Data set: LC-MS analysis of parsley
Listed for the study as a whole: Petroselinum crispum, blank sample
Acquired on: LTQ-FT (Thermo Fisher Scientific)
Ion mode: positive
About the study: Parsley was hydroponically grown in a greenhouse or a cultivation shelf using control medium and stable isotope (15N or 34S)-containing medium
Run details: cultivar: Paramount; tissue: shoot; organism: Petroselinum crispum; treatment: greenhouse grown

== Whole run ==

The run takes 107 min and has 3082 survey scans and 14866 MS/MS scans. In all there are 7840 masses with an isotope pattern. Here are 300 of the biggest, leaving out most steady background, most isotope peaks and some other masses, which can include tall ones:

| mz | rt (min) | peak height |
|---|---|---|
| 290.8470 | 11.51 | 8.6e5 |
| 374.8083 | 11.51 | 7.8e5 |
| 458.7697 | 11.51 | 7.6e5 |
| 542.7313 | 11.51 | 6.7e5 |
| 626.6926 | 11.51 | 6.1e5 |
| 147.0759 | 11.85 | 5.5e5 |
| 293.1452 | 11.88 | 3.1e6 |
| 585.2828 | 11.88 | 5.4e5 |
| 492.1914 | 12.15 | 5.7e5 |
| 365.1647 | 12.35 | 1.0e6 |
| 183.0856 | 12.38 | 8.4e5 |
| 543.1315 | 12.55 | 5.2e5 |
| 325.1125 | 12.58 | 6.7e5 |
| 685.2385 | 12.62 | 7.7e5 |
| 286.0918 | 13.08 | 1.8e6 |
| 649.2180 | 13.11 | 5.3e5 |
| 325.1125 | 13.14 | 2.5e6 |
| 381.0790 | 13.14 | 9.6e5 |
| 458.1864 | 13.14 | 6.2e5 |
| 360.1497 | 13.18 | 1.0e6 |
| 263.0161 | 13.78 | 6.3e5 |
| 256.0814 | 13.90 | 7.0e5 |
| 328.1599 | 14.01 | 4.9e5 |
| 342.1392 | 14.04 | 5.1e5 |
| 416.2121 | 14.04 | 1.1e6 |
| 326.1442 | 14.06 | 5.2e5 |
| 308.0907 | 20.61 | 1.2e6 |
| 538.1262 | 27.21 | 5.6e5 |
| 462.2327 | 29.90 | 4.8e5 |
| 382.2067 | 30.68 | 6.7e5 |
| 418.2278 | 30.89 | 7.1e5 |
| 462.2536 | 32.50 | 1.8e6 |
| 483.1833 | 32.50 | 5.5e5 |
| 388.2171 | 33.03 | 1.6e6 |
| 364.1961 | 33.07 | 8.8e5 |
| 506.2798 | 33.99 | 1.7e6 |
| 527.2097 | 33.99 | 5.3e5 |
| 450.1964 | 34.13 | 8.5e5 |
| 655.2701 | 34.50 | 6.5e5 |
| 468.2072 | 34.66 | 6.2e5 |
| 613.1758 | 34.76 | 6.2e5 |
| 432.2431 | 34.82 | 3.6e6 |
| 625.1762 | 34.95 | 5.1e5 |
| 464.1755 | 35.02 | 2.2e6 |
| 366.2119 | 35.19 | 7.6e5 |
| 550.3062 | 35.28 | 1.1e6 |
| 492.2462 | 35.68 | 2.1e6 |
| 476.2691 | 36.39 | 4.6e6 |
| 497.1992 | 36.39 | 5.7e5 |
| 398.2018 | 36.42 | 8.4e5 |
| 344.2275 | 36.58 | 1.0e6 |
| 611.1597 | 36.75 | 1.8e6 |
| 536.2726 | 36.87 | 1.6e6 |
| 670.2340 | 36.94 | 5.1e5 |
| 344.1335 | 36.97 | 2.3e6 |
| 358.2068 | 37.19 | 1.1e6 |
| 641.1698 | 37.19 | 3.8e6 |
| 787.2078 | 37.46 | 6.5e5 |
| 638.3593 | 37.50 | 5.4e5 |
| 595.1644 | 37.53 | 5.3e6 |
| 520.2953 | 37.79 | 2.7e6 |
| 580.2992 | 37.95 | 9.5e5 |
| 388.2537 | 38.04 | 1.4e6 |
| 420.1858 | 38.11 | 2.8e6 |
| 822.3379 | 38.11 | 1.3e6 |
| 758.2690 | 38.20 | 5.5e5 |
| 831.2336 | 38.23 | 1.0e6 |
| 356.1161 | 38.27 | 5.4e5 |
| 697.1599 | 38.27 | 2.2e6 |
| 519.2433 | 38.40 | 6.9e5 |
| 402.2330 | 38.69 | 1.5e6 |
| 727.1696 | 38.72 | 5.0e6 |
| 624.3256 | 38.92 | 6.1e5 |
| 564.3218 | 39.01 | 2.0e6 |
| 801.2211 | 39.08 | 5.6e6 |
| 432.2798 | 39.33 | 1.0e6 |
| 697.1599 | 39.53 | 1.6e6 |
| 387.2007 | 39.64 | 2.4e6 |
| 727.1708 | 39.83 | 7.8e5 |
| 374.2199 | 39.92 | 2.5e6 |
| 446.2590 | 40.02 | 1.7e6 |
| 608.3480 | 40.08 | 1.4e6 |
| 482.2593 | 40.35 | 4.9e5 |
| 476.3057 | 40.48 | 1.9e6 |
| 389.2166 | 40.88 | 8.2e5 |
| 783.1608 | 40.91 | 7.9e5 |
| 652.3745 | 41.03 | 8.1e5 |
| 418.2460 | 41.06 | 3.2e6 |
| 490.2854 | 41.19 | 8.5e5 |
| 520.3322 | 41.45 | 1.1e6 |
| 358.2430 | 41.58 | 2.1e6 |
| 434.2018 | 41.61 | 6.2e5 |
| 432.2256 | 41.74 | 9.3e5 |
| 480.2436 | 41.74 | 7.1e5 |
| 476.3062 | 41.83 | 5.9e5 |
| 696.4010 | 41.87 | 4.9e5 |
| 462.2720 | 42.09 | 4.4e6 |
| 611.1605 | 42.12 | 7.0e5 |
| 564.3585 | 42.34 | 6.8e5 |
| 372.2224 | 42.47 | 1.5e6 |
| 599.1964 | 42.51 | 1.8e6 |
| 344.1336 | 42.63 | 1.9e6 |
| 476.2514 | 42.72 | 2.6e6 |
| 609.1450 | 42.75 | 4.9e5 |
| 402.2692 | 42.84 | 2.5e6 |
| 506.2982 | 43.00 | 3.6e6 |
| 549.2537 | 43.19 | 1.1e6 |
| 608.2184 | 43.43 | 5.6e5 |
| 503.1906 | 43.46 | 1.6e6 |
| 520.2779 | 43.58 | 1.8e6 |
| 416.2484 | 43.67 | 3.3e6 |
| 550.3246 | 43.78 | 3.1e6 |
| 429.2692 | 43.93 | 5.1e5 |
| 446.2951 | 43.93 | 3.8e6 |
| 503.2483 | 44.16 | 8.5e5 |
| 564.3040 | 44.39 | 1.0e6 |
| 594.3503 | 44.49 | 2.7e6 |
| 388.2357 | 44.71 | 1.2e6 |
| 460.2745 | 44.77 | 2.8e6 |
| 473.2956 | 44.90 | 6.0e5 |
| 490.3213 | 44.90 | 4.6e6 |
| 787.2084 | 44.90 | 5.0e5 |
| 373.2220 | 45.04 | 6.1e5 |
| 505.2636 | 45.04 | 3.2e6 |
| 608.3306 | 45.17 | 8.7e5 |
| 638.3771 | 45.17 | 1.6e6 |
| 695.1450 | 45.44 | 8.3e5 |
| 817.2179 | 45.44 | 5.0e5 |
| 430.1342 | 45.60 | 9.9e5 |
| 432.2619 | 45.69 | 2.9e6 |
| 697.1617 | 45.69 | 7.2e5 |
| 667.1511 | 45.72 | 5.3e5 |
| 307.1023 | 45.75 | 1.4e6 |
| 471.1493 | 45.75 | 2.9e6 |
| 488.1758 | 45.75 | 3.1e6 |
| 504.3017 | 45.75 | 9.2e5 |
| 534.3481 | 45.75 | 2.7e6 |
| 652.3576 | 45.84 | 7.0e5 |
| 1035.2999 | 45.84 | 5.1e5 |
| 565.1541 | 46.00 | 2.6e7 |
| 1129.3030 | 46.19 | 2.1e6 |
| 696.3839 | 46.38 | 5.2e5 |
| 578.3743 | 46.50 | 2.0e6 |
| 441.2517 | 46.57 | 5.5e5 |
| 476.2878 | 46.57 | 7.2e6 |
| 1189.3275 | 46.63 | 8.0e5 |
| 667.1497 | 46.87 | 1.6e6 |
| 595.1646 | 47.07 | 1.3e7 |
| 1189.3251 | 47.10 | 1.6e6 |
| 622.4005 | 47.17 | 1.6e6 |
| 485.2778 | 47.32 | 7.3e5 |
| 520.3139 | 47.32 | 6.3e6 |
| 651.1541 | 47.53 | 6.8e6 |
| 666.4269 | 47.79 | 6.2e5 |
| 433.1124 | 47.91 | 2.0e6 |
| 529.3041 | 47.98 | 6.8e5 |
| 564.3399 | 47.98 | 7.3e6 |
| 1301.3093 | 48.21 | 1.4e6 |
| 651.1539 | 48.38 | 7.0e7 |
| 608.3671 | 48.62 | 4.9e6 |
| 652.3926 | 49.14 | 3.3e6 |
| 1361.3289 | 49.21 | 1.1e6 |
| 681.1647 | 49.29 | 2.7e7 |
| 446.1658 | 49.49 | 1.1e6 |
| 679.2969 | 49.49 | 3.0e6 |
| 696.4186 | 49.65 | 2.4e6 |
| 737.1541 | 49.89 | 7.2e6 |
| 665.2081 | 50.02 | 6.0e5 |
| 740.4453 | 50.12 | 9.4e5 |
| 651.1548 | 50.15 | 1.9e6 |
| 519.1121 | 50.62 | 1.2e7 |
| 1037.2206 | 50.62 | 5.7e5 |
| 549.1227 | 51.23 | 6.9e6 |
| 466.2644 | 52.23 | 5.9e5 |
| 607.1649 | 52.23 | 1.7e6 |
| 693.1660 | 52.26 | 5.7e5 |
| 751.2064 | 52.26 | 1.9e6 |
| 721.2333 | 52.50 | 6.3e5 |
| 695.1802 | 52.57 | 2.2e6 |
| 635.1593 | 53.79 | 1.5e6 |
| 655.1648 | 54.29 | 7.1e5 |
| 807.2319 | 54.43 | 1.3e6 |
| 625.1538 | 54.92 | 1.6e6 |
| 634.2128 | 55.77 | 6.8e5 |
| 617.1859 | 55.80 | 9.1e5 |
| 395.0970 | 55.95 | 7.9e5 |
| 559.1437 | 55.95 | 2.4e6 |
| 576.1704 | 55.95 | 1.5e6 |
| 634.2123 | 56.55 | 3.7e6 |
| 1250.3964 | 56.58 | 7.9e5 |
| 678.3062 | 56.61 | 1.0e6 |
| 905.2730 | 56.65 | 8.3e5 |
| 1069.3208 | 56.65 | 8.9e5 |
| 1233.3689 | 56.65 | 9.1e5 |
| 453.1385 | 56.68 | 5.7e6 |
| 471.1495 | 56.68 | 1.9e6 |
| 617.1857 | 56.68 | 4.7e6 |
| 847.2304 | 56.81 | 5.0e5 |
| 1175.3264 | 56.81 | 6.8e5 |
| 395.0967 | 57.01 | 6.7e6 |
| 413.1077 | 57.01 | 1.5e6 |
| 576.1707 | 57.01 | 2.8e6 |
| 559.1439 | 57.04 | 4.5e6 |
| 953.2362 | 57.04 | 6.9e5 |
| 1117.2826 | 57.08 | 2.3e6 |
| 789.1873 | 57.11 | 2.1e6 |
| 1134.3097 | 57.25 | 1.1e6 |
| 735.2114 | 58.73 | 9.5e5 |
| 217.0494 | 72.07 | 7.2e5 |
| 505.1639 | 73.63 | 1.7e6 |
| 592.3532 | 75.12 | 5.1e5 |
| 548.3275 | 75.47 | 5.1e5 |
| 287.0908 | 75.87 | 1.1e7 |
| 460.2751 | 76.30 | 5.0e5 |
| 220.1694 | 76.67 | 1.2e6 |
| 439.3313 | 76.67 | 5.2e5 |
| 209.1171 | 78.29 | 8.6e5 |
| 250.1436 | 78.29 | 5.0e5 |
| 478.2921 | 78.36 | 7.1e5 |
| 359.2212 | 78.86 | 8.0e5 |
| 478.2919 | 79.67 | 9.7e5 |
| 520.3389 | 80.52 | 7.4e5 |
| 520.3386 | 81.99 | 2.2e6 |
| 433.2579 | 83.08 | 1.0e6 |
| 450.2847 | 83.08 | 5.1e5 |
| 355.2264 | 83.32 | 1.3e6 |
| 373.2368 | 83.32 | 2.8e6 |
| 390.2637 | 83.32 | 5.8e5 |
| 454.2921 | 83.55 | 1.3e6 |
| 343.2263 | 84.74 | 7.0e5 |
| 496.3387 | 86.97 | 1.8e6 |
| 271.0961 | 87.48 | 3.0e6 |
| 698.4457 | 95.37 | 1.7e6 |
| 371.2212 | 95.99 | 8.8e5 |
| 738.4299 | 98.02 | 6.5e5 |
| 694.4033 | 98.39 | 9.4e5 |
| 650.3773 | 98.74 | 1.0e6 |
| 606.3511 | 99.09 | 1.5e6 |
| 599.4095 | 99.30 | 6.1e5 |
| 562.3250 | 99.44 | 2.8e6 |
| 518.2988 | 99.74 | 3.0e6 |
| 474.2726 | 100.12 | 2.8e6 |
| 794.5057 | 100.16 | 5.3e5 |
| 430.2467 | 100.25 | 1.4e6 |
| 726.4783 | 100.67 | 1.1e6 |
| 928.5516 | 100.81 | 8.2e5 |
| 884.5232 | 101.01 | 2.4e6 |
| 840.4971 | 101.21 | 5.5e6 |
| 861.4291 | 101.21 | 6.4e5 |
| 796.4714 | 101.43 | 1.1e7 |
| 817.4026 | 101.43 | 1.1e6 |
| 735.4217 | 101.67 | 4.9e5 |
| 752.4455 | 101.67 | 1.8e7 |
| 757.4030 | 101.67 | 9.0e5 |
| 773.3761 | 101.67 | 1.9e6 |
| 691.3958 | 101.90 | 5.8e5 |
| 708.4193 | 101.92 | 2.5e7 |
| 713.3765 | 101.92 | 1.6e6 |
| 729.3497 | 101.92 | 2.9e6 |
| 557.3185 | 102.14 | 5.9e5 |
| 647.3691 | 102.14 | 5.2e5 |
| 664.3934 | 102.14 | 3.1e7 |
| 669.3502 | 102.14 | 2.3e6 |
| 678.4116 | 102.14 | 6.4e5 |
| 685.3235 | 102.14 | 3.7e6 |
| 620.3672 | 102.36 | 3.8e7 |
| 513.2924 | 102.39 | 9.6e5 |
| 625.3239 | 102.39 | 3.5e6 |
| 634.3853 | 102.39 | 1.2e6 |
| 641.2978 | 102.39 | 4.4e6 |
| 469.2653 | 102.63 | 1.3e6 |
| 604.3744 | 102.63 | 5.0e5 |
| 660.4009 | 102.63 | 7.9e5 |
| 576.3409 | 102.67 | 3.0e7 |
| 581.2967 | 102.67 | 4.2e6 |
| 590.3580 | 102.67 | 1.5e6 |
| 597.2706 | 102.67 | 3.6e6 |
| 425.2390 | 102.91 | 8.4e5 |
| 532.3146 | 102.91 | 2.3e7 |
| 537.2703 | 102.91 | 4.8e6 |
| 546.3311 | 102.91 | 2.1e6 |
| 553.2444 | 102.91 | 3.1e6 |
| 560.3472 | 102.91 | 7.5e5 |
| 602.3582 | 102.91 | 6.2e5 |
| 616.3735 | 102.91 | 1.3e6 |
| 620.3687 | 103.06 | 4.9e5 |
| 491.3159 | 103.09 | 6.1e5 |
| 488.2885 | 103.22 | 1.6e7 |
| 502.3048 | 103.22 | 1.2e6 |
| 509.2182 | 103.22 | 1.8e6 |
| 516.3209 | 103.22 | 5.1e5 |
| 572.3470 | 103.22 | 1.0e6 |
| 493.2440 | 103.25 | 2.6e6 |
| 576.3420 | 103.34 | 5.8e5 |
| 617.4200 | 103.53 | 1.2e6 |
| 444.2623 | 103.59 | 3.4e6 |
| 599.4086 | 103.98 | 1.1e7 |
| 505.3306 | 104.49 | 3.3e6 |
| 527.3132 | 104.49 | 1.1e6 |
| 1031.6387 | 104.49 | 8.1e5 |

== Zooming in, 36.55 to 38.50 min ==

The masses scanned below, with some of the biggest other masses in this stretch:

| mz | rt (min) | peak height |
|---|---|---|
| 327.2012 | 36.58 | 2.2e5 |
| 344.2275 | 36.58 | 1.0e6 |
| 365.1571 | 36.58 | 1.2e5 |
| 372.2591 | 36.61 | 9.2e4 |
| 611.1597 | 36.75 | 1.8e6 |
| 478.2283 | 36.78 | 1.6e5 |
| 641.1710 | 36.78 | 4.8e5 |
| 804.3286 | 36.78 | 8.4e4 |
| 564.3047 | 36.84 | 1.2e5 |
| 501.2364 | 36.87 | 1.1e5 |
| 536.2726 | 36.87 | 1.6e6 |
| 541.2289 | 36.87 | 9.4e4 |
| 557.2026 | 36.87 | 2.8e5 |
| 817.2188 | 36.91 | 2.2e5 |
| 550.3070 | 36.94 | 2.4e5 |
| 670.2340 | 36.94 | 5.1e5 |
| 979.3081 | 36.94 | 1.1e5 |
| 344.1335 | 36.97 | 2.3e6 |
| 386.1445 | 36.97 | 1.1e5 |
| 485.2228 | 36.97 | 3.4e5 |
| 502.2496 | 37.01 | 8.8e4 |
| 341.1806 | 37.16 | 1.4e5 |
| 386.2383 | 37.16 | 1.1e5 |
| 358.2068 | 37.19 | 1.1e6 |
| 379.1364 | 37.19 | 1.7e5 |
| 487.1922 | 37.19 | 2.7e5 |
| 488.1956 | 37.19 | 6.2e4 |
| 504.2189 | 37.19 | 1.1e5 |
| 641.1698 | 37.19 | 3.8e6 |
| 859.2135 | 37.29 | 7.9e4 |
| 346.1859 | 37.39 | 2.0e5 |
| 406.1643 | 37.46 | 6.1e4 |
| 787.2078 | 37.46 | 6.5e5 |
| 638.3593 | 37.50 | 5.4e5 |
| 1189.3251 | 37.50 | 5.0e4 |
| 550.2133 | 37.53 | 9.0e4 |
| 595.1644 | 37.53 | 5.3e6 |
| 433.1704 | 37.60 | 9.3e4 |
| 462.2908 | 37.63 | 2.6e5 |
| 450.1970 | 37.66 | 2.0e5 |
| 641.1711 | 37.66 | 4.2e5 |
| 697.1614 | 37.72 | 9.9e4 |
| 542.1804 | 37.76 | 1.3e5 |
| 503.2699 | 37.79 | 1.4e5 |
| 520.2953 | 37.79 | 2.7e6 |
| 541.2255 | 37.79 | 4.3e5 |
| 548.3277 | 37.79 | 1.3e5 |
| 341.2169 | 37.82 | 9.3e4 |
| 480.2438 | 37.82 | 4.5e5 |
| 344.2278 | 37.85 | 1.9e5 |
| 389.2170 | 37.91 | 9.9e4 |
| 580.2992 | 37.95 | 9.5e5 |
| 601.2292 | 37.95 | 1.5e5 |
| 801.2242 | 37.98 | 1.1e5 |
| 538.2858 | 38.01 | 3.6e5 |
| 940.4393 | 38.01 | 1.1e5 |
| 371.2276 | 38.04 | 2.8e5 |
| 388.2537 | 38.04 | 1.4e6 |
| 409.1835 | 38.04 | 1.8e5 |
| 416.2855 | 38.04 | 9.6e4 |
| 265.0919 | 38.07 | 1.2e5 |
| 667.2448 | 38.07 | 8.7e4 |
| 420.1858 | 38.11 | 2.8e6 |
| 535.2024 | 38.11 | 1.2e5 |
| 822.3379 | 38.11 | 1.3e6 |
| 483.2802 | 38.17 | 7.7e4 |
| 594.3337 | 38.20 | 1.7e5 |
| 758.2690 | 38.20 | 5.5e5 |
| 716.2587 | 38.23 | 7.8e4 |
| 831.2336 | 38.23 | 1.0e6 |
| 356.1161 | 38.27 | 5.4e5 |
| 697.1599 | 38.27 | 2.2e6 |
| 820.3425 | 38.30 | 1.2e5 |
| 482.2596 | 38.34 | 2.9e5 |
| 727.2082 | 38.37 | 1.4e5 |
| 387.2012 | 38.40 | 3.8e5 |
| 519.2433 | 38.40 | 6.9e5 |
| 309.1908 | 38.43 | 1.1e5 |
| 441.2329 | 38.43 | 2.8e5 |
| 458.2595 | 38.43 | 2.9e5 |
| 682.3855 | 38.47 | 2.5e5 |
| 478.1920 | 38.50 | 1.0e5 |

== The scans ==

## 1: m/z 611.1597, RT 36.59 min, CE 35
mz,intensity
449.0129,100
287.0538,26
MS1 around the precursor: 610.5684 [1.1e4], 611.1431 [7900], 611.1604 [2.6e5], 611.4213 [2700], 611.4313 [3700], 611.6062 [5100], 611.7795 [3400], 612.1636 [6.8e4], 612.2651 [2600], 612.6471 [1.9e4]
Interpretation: Composition C27H31O16+; not identified further. A better scan would help confirm this. Some main peaks are unassigned, so the spectrum may be mixed.

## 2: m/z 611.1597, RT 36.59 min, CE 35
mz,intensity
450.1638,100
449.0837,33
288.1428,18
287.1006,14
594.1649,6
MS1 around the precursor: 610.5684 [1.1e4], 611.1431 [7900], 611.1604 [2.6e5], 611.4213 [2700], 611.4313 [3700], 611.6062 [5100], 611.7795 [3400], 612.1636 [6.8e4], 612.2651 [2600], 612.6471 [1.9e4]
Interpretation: Composition C27H31O16+; not identified further. A better scan would help confirm this.

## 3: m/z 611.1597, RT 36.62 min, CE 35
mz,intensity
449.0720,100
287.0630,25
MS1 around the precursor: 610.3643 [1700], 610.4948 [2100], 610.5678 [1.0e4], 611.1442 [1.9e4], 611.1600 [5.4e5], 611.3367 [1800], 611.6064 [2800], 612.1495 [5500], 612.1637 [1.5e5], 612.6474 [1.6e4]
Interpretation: Tentative composition C27H31O16+.
Assigned peaks: 449.0720: C20H17O12+
Chance of each structure for C27H30O16 [M+H]+: RUTIN, CC1OC(OCC2OC(Oc3c(-c4ccc(O)c(O)c4)oc4cc(O)cc(O)c4c3=O)C(O)C(O)C2O)C(O)C(O)C1O (0.13); Cyanidin-3,5-di-O-glucoside, [O-]c1cc(-c2[o+]c3cc(O)cc(OC4OC(CO)C(O)C(O)C4O)c3cc2OC2OC(CO)C(O)C(O)C2O)ccc1O (0.03); not listed (0.84)

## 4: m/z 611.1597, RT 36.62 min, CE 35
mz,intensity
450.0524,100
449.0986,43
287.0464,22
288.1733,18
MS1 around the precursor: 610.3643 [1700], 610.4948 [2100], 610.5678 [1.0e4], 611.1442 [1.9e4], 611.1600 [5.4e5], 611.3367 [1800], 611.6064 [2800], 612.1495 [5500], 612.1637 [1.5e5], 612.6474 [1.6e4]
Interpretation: Composition C27H31O16+; not identified further. A better scan would help confirm this. Some main peaks are unassigned, so the spectrum may be mixed.

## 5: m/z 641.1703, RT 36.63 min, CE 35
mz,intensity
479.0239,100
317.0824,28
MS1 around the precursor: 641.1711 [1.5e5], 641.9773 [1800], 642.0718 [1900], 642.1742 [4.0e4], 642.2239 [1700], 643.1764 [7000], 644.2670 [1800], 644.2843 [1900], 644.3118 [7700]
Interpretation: Tentative composition C28H33O17+. A better scan would help confirm this. Some main peaks are unassigned, so the spectrum may be mixed.

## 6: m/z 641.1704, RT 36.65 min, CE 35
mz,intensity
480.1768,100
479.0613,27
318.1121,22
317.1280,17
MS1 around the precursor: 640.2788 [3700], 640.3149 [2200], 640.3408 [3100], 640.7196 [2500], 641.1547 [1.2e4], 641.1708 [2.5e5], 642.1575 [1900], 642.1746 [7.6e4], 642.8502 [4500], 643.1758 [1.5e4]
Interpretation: Tentative composition C28H33O17+. A better scan would help confirm this.

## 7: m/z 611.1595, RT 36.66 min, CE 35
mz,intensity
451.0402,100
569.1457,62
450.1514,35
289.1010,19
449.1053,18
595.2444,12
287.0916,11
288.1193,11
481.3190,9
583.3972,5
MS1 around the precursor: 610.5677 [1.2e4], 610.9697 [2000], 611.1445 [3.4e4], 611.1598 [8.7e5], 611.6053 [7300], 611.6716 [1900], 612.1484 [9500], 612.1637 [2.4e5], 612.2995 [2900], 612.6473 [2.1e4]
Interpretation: Tentative composition C27H31O16+. A better scan would help confirm this.

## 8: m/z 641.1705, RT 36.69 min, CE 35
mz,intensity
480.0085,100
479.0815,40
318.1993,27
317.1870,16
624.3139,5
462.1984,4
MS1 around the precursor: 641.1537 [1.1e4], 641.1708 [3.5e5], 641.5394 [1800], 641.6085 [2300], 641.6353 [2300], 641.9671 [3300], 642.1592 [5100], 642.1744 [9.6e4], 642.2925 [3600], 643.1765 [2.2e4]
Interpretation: Tentative composition C28H33O17+. A better scan would help confirm this. Some main peaks are unassigned, so the spectrum may be mixed.

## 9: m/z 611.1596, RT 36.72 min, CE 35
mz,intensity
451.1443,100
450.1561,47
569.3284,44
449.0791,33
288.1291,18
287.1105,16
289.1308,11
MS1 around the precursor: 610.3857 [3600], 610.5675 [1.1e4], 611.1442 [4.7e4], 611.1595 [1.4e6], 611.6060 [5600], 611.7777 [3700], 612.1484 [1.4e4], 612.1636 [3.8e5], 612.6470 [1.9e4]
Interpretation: Tentative composition C27H31O16+. A better scan would help confirm this.

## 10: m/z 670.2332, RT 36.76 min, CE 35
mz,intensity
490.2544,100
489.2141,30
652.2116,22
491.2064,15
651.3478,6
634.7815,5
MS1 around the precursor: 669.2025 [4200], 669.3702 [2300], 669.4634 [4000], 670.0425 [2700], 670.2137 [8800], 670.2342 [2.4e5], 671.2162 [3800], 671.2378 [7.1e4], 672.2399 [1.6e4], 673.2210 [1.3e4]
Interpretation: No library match. Tentative formulas, best first: C30H40NO16+ 0.19.

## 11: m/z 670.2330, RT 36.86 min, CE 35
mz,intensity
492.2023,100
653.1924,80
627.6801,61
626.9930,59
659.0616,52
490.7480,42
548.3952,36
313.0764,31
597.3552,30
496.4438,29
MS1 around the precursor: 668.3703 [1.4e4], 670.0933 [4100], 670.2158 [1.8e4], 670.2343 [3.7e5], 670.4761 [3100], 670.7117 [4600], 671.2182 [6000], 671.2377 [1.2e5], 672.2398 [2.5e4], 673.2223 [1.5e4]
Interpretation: Tentative composition C30H40NO16+. Some main peaks are unassigned, so the spectrum may be mixed.

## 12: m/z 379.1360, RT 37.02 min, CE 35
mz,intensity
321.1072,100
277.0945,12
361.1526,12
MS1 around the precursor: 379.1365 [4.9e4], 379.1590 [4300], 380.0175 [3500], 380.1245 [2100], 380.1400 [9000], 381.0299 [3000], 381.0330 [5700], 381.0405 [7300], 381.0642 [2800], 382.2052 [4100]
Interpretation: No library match. No confident formula.

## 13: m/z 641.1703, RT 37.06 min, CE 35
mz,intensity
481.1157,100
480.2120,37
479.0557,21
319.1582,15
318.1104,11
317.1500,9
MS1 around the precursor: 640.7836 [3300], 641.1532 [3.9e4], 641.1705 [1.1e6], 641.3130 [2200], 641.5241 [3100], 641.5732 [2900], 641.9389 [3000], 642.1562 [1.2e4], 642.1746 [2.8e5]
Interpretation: Tentative composition C28H33O17+. A better scan would help confirm this.

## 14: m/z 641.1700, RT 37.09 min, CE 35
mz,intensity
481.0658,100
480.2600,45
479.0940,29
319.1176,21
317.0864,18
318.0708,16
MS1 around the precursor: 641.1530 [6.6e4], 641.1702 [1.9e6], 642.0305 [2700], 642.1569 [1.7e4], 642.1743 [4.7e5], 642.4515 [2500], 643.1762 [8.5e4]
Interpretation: Tentative composition C28H33O17+. A better scan would help confirm this.

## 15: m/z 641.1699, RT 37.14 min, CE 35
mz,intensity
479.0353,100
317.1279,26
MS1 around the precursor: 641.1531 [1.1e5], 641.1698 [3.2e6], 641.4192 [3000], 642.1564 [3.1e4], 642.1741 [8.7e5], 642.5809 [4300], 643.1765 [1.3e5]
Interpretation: Tentative composition C28H33O17+. A better scan would help confirm this. Some main peaks are unassigned, so the spectrum may be mixed.

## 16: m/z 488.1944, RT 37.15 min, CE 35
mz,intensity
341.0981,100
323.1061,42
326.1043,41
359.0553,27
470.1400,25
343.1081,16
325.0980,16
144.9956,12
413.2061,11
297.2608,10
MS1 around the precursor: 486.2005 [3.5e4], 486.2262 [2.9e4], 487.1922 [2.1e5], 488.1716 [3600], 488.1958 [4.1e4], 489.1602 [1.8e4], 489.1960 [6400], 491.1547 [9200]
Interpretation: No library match. No confident formula.

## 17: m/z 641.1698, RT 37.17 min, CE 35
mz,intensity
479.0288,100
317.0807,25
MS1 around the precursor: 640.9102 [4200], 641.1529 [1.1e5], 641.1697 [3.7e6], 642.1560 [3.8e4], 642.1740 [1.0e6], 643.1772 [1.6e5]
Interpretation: Tentative composition C28H33O17+. A better scan would help confirm this.
Assigned peaks: 317.0807: C20H13O4+; 479.0288: C16H15O17+
Chance of each structure for C28H33O17 [M]+: Petunidin 3,5-O-diglucoside, COc1cc(-c2[o+]c3cc(O)cc(OC4OC(CO)C(O)C(O)C4O)c3cc2OC2OC(CO)C(O)C(O)C2O)cc(O)c1O (0.18); COc1cc(-c2[o+]c3cc(OC4OC(CO)C(O)C(O)C4O)cc(O)c3cc2OC2OC(CO)C(O)C(O)C2O)cc(O)c1O (0.04); not listed (0.78)

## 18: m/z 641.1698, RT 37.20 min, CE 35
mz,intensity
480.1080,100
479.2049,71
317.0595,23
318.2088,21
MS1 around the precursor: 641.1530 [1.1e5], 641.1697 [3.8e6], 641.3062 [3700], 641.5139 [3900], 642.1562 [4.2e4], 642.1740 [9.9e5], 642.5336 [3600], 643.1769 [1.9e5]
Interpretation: Tentative composition C28H33O17+. A better scan would help confirm this.

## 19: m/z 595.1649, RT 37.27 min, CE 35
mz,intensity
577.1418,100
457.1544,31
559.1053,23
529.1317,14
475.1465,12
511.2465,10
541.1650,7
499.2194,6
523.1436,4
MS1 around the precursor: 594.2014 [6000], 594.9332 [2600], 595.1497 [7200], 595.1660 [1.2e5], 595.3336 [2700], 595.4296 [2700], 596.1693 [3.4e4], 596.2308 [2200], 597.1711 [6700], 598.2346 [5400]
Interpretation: Tentative composition C27H31O15+. Some main peaks are unassigned, so the spectrum may be mixed.

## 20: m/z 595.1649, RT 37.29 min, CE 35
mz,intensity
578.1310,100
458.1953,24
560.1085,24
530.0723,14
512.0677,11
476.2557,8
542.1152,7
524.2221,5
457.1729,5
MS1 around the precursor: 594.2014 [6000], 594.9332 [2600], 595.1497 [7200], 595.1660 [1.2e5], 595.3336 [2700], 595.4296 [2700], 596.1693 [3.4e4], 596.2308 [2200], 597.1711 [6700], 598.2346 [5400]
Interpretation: Tentative composition C27H31O15+. A better scan would help confirm this.

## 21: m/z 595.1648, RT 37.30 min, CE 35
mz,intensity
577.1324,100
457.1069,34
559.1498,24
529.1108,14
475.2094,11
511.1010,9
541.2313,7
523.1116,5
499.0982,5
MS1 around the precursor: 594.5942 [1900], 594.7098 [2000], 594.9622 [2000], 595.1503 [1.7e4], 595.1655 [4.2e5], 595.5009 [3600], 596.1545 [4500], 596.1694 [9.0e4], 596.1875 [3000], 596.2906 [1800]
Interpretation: Tentative composition C27H31O15+. A better scan would help confirm this. Some main peaks are unassigned, so the spectrum may be mixed.

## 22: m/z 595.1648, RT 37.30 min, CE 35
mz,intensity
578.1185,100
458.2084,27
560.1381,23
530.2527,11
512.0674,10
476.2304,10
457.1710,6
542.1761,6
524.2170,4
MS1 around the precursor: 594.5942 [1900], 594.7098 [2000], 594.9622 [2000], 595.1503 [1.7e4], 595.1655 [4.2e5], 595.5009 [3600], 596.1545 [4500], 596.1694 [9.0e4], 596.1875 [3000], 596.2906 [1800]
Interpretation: Tentative composition C27H31O15+. A better scan would help confirm this. Some main peaks are unassigned, so the spectrum may be mixed.

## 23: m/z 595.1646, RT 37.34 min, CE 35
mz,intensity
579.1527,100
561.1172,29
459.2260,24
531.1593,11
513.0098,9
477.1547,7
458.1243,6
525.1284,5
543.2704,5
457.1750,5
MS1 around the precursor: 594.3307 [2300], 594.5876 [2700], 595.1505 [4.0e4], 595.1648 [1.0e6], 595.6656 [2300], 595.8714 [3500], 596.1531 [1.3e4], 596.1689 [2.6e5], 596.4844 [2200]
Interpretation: Tentative composition C27H31O15+. A better scan would help confirm this. Some main peaks are unassigned, so the spectrum may be mixed.

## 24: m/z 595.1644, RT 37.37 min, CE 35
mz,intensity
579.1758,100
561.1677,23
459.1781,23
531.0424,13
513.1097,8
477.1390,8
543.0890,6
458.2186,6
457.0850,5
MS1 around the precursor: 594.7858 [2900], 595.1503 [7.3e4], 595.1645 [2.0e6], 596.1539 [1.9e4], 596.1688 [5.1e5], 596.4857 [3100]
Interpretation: Tentative composition C27H31O15+. A better scan would help confirm this.

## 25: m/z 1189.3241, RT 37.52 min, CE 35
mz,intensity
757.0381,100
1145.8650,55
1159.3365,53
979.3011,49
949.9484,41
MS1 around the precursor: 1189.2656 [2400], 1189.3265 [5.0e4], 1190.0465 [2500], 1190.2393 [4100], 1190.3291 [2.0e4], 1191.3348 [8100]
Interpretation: Tentative composition C54H61O30+. Some main peaks are unassigned, so the spectrum may be mixed.

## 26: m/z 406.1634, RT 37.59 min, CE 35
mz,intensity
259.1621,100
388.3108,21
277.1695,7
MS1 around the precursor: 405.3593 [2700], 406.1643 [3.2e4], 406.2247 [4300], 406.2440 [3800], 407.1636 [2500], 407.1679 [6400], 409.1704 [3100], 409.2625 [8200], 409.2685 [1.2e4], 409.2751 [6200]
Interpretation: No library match. No confident formula.

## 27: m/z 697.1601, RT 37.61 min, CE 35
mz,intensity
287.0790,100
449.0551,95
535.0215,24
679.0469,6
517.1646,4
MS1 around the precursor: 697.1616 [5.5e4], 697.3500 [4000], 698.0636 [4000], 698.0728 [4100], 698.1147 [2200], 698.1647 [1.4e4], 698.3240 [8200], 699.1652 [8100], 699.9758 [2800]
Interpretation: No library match. Tentative formulas, best first: C24H34N4O18P+ 0.18.

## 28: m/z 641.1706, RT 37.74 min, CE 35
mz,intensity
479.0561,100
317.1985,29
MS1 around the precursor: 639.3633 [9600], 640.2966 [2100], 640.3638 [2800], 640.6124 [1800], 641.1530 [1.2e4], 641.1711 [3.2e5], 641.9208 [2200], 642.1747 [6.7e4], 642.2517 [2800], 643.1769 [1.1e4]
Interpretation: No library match. Tentative formulas, best first: C20H39N2O17P2+ 0.14.

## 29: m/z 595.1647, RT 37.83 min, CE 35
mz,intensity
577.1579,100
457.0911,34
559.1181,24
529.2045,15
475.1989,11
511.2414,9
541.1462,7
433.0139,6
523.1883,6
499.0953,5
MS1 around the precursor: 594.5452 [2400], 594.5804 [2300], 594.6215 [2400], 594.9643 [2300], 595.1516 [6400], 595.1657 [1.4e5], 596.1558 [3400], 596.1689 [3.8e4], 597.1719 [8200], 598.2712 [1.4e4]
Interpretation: Tentative composition C27H31O15+.
Assigned peaks: 577.1579: C27H29O14+

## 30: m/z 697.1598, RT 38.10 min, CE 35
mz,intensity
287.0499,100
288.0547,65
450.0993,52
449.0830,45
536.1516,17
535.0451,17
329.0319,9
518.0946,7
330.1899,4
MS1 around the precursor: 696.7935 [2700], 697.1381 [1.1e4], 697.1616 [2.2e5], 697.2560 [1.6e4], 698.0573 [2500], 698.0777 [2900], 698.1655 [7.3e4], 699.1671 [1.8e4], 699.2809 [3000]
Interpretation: Tentative composition C30H33O19+. Likely class: Flavonoids.
Assigned peaks: 450.0993: C17H22O14+•; 536.1516: C25H28O13+•
Chance of each structure: Kaempferol 3-(6''-malonylglucoside)-7-glucoside, O=C(O)CC(=O)OCC1OC(Oc2c(-c3ccc(O)cc3)oc3cc(OC4OC(CO)C(O)C(O)C4O)cc(O)c3c2=O)C(O)C(O)C1O as [M+H]+ (0.14); Cyanidin 3-O-(6''-malonyl-3''-glucosyl-glucoside), O=C(O)CC(=O)OCC1OC(Oc2cc3c(O)cc(O)cc3[o+]c2-c2ccc(O)c(O)c2)C(O)C(OC2OC(CO)C(O)C(O)C2O)C1O as [M]+ (0.05); not listed (0.81)

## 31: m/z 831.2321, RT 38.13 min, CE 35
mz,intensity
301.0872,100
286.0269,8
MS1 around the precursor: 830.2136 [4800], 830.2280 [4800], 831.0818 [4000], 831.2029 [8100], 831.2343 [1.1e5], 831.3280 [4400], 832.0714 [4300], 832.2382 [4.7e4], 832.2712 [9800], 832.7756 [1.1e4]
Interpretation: Tentative composition C39H43O20+. A better scan would help confirm this.
Assigned peaks: 301.0872: C20H13O3+
Chance of each structure for C39H43O20 [M]+: Alatanin 2, COc1cc(-c2[o+]c3cc(O)cc(O)c3cc2OC2OC(COC3OC(CO)C(O)C(O)C3O)C(OC(=O)C=Cc3cc(OC)c(O)c(OC)c3)C(O)C2O)ccc1O (0.17); not listed (0.83)

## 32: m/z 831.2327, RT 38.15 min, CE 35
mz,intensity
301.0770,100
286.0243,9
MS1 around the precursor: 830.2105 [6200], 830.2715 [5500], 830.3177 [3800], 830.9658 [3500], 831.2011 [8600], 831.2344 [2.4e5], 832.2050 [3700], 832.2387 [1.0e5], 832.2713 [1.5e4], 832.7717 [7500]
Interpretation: C39H43O20+; most likely C39H43O20 as [M]+. No structure assigned. Likely class: Flavonoids.
Assigned peaks: 301.0770: C9H17O11+
Chance of each structure: Alatanin 2, COc1cc(-c2[o+]c3cc(O)cc(O)c3cc2OC2OC(COC3OC(CO)C(O)C(O)C3O)C(OC(=O)C=Cc3cc(OC)c(O)c(OC)c3)C(O)C2O)ccc1O as [M]+ (0.26); COc1cc(-c2oc3cc(=O)cc(O)c-3cc2OC2OC(COC3OC(CO)C(O)C(O)C3O)C(OC(=O)C=Cc3cc(OC)c(O)c(OC)c3)C(O)C2O)ccc1O as [M+H]+ (0.04); COc1cc(O)c2c(=O)c(OC3OC(CO)C(O)C(O)C3O)c(-c3ccc(OC4OC(COC(=O)C=Cc5cc(OC)c(O)c(OC)c5)C(O)C(O)C4O)cc3)oc2c1 as [M+H]+ (in silico) (0.03); not listed (0.67)

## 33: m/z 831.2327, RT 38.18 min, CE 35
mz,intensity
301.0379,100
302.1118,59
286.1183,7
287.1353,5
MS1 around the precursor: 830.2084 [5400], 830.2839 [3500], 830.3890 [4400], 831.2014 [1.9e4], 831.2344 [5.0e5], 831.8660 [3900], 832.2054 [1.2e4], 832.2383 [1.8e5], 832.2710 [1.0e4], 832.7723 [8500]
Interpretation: Tentative composition C39H43O20+. A better scan would help confirm this.

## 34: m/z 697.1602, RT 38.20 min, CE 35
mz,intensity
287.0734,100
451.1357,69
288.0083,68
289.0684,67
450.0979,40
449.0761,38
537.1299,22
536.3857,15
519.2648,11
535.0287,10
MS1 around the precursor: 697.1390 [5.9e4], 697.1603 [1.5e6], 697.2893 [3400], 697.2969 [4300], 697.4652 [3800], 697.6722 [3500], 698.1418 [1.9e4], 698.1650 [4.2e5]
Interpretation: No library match. Tentative formulas, best first: C24H34N4O18P+ 0.15.

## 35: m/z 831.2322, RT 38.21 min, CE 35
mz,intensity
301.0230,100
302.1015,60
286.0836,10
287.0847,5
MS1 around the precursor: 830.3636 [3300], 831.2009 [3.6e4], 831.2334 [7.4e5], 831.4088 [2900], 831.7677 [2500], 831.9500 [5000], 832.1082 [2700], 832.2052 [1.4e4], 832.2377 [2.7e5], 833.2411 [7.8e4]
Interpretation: Tentative composition C39H43O20+. A better scan would help confirm this. Some main peaks are unassigned, so the spectrum may be mixed.

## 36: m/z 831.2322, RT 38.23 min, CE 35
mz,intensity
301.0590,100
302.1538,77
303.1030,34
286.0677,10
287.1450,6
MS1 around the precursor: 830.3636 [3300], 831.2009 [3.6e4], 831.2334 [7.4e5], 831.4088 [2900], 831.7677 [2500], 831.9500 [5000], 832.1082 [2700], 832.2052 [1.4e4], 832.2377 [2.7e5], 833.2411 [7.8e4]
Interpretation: Tentative composition C39H43O20+. A better scan would help confirm this.

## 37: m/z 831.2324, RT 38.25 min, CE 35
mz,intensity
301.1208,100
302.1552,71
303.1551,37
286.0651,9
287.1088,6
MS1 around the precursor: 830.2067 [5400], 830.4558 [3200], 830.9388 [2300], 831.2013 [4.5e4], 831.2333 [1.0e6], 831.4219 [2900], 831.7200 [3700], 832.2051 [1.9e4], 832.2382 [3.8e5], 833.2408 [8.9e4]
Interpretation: Tentative composition C39H43O20+. A better scan would help confirm this. Some main peaks are unassigned, so the spectrum may be mixed.

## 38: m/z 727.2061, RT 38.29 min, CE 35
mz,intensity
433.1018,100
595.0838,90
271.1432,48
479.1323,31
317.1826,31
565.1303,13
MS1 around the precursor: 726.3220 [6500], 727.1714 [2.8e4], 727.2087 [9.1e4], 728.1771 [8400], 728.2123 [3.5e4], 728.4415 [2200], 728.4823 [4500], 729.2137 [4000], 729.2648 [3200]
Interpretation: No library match. Tentative formulas, best first: C26H40N4O18P+ 0.11.

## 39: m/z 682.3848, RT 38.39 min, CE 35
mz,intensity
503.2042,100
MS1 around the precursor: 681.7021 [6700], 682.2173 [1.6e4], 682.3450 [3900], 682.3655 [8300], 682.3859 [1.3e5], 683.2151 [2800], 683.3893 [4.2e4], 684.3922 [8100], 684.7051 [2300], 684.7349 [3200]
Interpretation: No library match. Tentative formulas, best first: C41H52N3O6+ 0.14.

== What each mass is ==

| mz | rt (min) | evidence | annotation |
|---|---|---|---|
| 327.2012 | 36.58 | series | likely an ethoxylated polymer, in a series 44.026 Da apart in neutral mass |
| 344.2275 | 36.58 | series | likely an ethoxylated polymer, in a series 44.026 Da apart in neutral mass |
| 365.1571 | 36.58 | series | likely an ethoxylated polymer, in a series 44.026 Da apart in neutral mass |
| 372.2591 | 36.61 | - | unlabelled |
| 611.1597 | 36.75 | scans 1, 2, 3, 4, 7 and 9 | probably C27H31O16+ (the spectrum may be mixed) |
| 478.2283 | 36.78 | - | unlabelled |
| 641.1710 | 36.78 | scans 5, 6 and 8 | tentatively C28H33O17+ (the spectrum may be mixed) |
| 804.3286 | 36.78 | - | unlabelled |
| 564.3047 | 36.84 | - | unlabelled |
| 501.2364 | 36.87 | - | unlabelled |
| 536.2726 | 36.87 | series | likely an ethoxylated polymer, in a series 44.026 Da apart in neutral mass |
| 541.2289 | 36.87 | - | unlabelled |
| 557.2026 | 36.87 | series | likely an ethoxylated polymer, in a series 44.026 Da apart in neutral mass |
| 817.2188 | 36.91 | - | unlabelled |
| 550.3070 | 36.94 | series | likely an ethoxylated polymer, in a series 44.026 Da apart in neutral mass |
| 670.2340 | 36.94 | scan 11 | tentatively C30H40NO16+ (the spectrum may be mixed) |
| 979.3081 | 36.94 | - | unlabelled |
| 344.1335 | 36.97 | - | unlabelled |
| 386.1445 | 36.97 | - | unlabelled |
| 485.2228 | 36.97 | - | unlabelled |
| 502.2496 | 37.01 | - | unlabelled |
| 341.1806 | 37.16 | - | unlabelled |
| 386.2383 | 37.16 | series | likely an ethoxylated polymer, in a series 44.026 Da apart in neutral mass |
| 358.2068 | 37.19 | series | likely an ethoxylated polymer, in a series 44.026 Da apart in neutral mass |
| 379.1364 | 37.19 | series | likely an ethoxylated polymer, in a series 44.026 Da apart in neutral mass |
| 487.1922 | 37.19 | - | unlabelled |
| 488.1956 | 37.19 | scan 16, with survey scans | probably an isotope peak of 487.1922 |
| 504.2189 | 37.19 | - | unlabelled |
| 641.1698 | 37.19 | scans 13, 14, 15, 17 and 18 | tentatively C28H33O17+ |
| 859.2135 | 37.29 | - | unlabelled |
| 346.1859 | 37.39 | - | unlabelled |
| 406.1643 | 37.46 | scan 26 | unlabelled |
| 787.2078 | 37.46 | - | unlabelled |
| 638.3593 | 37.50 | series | likely an ethoxylated polymer, in a series 44.026 Da apart in neutral mass |
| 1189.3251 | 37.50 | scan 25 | tentatively C54H61O30+ (the spectrum may be mixed) |
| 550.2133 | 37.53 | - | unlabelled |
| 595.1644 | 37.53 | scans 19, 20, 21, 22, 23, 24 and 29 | tentatively C27H31O15+ (the spectrum may be mixed) |
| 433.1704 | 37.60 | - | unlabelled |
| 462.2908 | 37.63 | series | likely an ethoxylated polymer, in a series 44.026 Da apart in neutral mass |
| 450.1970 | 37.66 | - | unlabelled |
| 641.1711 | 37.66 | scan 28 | unlabelled |
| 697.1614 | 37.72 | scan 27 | unlabelled |
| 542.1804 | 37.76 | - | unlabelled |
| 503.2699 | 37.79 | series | likely an ethoxylated polymer, in a series 44.026 Da apart in neutral mass |
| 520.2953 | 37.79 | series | likely an ethoxylated polymer, in a series 44.026 Da apart in neutral mass |
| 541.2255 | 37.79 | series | likely an ethoxylated polymer, in a series 44.026 Da apart in neutral mass |
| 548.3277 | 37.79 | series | likely an ethoxylated polymer, in a series 44.026 Da apart in neutral mass |
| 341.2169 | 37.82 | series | likely an ethoxylated polymer, in a series 44.026 Da apart in neutral mass |
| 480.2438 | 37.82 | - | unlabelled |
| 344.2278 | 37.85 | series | likely an ethoxylated polymer, in a series 44.026 Da apart in neutral mass |
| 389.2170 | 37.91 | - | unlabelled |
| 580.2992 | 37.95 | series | likely an ethoxylated polymer, in a series 44.026 Da apart in neutral mass |
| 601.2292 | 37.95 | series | likely an ethoxylated polymer, in a series 44.026 Da apart in neutral mass |
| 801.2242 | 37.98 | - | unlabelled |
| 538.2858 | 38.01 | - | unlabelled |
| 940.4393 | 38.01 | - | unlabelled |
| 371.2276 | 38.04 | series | likely an ethoxylated polymer, in a series 44.026 Da apart in neutral mass |
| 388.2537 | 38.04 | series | likely an ethoxylated polymer, in a series 44.026 Da apart in neutral mass |
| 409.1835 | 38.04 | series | likely an ethoxylated polymer, in a series 44.026 Da apart in neutral mass |
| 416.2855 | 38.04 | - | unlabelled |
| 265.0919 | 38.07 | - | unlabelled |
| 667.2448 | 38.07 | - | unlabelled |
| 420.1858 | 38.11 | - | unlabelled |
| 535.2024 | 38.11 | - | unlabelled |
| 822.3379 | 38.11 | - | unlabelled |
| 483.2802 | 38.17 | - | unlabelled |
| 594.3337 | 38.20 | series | likely an ethoxylated polymer, in a series 44.026 Da apart in neutral mass |
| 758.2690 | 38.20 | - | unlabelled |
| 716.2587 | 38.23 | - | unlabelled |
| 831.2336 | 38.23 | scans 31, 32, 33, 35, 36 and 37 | probably C39H43O20 [M]+ |
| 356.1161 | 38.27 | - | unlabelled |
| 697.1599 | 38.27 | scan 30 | tentatively C30H33O19+ |
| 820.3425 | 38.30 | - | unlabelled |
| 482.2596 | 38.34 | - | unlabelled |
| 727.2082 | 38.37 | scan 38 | unlabelled |
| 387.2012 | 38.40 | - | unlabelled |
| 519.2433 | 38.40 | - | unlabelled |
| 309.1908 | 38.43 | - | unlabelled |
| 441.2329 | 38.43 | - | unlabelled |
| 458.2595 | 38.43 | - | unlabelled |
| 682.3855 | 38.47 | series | likely an ethoxylated polymer, in a series 44.026 Da apart in neutral mass |
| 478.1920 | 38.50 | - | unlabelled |